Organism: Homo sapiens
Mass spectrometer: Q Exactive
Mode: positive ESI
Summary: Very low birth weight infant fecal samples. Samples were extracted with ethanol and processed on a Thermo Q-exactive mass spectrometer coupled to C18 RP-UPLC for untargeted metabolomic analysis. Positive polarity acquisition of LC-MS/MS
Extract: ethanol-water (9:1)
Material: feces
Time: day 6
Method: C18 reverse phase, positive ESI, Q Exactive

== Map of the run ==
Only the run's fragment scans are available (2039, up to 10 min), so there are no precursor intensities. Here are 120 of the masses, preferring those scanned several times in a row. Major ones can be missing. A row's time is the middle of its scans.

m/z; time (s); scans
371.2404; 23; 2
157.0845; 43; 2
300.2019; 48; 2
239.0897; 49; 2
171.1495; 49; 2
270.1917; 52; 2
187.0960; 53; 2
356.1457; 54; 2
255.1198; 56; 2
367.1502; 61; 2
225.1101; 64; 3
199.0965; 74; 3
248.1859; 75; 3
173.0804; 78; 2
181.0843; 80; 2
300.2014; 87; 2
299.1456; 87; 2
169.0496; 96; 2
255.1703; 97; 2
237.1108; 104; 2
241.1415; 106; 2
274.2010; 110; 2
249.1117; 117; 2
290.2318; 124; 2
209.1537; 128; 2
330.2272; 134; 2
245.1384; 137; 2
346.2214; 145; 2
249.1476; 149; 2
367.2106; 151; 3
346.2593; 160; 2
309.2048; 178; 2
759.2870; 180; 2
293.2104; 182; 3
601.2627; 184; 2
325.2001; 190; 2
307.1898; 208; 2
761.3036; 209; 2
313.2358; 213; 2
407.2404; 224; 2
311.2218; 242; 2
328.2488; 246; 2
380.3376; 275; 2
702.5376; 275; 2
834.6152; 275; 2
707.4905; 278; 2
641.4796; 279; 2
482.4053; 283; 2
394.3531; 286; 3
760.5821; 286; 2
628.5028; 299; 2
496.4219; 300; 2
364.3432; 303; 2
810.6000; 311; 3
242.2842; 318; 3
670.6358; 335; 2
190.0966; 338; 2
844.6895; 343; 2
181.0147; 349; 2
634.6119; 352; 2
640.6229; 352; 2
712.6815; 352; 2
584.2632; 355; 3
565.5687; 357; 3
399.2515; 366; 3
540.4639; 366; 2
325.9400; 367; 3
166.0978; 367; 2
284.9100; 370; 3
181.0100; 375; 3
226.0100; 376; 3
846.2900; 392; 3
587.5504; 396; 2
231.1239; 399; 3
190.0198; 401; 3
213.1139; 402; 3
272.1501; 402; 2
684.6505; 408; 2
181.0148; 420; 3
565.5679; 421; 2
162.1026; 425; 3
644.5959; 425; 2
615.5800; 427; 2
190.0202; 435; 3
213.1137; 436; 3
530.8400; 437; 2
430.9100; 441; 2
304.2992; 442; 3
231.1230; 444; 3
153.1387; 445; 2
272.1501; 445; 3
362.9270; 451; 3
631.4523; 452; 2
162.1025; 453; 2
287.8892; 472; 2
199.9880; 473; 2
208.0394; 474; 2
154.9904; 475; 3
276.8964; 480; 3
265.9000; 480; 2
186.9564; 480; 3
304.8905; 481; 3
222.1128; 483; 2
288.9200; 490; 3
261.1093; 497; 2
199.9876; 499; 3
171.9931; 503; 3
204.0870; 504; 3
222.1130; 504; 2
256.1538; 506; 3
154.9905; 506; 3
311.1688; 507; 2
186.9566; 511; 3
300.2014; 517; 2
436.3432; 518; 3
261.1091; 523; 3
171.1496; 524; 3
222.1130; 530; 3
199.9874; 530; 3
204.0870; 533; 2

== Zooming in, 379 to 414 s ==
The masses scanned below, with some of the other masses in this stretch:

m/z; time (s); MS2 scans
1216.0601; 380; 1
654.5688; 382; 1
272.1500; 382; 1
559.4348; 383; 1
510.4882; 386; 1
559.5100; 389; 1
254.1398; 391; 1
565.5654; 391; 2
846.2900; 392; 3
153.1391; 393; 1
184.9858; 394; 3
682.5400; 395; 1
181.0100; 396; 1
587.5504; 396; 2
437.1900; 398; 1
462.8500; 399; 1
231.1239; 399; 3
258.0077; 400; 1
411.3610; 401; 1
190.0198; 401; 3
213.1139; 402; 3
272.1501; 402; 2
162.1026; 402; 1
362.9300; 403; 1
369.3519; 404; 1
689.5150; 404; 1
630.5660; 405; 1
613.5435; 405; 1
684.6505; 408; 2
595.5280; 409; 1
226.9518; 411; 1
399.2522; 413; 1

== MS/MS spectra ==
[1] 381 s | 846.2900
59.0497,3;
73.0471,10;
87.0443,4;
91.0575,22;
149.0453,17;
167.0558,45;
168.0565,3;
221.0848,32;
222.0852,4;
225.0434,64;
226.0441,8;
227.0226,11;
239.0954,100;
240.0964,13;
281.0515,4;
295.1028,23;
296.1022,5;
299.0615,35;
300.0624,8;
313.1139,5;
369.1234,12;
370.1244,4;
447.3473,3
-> Reads as siloxane background ion. Confidence 0.95.

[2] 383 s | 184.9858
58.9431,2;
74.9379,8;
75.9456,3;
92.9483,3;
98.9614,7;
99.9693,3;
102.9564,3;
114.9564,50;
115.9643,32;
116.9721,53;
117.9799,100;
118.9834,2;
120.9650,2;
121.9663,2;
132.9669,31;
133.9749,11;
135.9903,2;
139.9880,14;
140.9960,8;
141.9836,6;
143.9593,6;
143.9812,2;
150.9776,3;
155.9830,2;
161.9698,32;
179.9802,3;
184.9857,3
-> Reads as inorganic or metal-containing ion. Confidence 0.80.

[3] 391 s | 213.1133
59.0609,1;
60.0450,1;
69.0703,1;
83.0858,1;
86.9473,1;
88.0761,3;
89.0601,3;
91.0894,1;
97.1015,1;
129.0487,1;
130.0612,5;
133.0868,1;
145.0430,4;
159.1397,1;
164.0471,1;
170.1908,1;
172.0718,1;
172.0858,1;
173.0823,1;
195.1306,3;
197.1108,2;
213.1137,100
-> Ion formula probably C12H13N4+. Another ion of the same compound would help confirm this.

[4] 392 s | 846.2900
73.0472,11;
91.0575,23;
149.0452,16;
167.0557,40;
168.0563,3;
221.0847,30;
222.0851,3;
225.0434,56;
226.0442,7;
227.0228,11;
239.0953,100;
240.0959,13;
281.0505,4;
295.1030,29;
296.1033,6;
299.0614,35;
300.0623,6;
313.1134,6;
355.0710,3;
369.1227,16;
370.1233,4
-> Reads as siloxane background ion. Confidence 0.95.

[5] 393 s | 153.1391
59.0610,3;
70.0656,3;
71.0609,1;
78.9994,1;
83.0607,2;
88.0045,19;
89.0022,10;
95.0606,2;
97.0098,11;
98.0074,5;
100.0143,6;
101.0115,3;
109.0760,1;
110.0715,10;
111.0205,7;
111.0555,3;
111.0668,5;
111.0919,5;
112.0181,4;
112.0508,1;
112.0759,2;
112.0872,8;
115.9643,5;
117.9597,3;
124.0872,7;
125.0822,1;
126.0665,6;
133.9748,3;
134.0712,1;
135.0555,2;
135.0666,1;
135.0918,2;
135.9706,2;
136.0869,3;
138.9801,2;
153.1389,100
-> Ion formula probably C9H17N2+. A better scan would help confirm this.

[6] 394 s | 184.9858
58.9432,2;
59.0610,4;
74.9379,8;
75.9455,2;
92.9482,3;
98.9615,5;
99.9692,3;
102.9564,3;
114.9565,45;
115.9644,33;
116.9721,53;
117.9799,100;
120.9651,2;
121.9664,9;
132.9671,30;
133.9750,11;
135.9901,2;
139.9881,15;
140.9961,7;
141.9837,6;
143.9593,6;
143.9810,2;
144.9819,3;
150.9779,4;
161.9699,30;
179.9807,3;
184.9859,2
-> Reads as inorganic or metal-containing ion. Confidence 0.80.

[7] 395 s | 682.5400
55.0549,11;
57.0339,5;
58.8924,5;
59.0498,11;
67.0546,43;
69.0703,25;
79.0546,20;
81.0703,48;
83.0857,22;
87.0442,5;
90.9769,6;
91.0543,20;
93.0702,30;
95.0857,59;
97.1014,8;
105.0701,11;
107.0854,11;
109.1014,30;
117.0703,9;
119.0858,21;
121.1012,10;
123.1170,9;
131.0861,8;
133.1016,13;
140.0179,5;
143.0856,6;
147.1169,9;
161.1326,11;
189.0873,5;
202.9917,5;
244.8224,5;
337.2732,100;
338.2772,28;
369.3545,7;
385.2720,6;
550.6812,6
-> C43H72NO5+; most likely C43H68O5 as [M+NH4]+. No structure assigned. Confidence 0.97. Class: Glycerolipids.
Annotated peaks:
  55.0549 = C4H7+
  57.0339 = C3H5O+
  59.0498 = C3H7O+
  67.0546 = C5H7+
  69.0703 = C5H9+
  79.0546 = C6H7+
  81.0703 = C6H9+
  83.0857 = C6H11+
  87.0442 = C4H7O2+
  91.0543 = C7H7+
  93.0702 = C7H9+
  95.0857 = C7H11+
  97.1014 = C7H13+
  105.0701 = C8H9+
  107.0854 = C8H11+
  109.1014 = C8H13+
  117.0703 = C9H9+
  119.0858 = C9H11+
  121.1012 = C9H13+
  123.1170 = C9H15+
  131.0861 = C10H11+
  133.1016 = C10H13+
  143.0856 = C11H11+
  147.1169 = C11H15+
  161.1326 = C12H17+
  337.2732 = C21H37O3+
  385.2720 = C25H37O3+

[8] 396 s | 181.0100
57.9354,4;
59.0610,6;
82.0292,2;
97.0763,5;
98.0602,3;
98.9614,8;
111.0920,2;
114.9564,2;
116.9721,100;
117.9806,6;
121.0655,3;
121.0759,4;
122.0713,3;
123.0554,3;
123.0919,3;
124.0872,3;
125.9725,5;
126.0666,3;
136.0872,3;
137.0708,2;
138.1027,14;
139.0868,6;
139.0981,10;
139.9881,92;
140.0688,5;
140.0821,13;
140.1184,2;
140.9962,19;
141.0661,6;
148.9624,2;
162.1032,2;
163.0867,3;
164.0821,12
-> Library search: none. No confident formula.

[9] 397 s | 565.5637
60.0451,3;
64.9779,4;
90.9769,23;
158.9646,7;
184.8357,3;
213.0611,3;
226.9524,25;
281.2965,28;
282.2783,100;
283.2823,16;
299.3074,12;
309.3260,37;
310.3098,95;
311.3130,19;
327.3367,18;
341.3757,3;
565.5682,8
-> Likely N-[2-(hexadecanoylamino)ethyl]octadecanamide, CCCCCCCCCCCCCCCCCC(=O)NCCNC(=O)CCCCCCCCCCCCCCC or a close isomer (C36H72N2O2, [M+H]+). Confidence 0.72. Class: Fatty Acyls.
Annotated peaks:
  281.2965 = C18H37N2+
  282.2783 = C18H36NO+
  299.3074 = C18H39N2O+
  309.3260 = C20H41N2+
  310.3098 = C20H40NO+
  327.3367 = C20H43N2O+
  565.5682 = precursor

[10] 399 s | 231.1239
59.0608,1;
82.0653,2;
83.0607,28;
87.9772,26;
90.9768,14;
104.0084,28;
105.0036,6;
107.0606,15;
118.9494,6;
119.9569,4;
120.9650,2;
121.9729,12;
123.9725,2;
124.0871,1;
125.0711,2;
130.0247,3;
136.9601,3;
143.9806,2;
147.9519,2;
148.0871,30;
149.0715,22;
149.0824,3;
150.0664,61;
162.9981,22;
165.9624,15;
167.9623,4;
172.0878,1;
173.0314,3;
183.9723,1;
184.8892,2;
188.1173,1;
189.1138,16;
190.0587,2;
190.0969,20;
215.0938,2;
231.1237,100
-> Ion formula C12H15N4O+; adduct and structure open. A better scan would help confirm this. Confidence 0.95.
Annotated peaks:
  83.0607 = C4H7N2+
  107.0606 = C6H7N2+
  148.0871 = C8H10N3+ loss of C4H5NO
  149.0715 = C8H9N2O+ loss of C4H6N2
  149.0824 = C7H9N4+ loss of C5H6O
  150.0664 = C7H8N3O+ loss of C5H7N
  189.1138 = C10H13N4+ loss of C2H2O
  190.0969 = C10H12N3O+ loss of C2H3N
  231.1237 = precursor

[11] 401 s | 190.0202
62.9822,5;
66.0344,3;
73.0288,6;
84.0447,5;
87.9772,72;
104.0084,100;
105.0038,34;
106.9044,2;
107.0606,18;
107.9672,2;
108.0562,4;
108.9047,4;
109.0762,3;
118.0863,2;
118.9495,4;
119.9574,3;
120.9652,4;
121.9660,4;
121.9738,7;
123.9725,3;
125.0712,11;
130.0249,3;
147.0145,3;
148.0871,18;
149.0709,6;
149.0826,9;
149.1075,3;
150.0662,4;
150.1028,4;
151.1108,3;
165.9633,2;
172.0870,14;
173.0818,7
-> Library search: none. No confident formula.

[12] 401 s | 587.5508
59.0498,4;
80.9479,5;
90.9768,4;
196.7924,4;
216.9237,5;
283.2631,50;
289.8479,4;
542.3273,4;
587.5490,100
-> Tentatively N-[2-(hexadecanoylamino)ethyl]octadecanamide, CCCCCCCCCCCCCCCCCC(=O)NCCNC(=O)CCCCCCCCCCCCCCC or a related isomer (C36H72N2O2, [M+Na]+). Another ion of the same compound would help confirm this. Confidence 0.55.
Annotated peaks:
  59.0498 = C3H7O+
  283.2631 = C18H35O2+
  587.5490 = precursor

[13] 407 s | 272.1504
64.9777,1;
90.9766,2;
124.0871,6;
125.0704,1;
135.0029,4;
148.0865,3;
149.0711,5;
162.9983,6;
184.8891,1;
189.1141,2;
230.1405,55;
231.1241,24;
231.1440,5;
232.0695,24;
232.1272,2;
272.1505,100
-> Ion formula probably C14H18N5O+. Another ion of the same compound would help confirm this. Confidence 0.89.
Annotated peaks:
  124.0871 = C6H10N3+
  148.0865 = C8H10N3+
  149.0711 = C8H9N2O+
  230.1405 = C12H16N5+ loss of C2H2O
  231.1241 = C12H15N4O+ loss of C2H3N
  272.1505 = precursor

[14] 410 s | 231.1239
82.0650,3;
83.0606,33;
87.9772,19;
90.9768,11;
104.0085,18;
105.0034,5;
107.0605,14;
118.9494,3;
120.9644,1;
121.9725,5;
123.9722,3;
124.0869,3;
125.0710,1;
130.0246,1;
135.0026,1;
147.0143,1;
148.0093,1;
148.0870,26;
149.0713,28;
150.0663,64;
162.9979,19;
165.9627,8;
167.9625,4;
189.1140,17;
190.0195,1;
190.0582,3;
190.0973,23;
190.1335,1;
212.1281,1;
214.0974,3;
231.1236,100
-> Ion formula C12H15N4O+; adduct and structure open. A better scan would help confirm this. Confidence 0.95.
Annotated peaks:
  82.0650 = C5H8N+
  83.0606 = C4H7N2+
  107.0605 = C6H7N2+
  124.0869 = C6H10N3+
  148.0870 = C8H10N3+ loss of C4H5NO
  149.0713 = C8H9N2O+ loss of C4H6N2
  150.0663 = C7H8N3O+ loss of C5H7N
  189.1140 = C10H13N4+ loss of C2H2O
  190.0973 = C10H12N3O+ loss of C2H3N
  214.0974 = C12H12N3O+ loss of NH3
  231.1236 = precursor

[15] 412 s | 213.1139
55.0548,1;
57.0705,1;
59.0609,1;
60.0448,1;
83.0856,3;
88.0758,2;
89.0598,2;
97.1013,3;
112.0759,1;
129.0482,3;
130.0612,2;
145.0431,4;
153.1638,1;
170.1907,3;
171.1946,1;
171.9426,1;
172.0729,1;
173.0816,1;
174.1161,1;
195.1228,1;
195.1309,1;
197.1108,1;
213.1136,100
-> Ion formula probably C12H13N4+. Another ion of the same compound would help confirm this.

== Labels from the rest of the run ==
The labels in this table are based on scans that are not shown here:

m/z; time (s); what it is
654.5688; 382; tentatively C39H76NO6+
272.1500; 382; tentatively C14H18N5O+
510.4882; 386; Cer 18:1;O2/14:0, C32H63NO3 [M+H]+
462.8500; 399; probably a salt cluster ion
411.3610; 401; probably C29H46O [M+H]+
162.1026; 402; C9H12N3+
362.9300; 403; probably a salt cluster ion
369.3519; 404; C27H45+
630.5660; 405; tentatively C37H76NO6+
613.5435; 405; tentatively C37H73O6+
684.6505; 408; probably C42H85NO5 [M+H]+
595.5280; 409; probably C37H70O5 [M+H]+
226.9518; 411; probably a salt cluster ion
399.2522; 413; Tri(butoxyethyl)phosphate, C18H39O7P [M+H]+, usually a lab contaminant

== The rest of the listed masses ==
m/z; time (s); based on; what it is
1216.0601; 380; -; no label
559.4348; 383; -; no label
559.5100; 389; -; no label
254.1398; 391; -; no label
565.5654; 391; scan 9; likely N-[2-(hexadecanoylamino)ethyl]octadecanamide or an isomer, C36H72N2O2 [M+H]+, usually a lab contaminant
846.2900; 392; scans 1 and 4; probably a siloxane background ion
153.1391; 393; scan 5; tentatively C9H17N2+
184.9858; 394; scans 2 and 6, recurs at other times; probably an inorganic or metal-containing ion (perhaps background, or a peak's tail)
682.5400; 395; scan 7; probably C43H68O5 [M+NH4]+
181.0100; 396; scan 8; no label
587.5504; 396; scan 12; tentatively N-[2-(hexadecanoylamino)ethyl]octadecanamide or an isomer, C36H72N2O2 [M+Na]+, usually a lab contaminant
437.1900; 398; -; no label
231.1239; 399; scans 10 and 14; probably C12H15N4O+
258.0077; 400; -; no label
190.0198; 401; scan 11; no label
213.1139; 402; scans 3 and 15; tentatively C12H13N4+
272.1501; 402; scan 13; tentatively C14H18N5O+
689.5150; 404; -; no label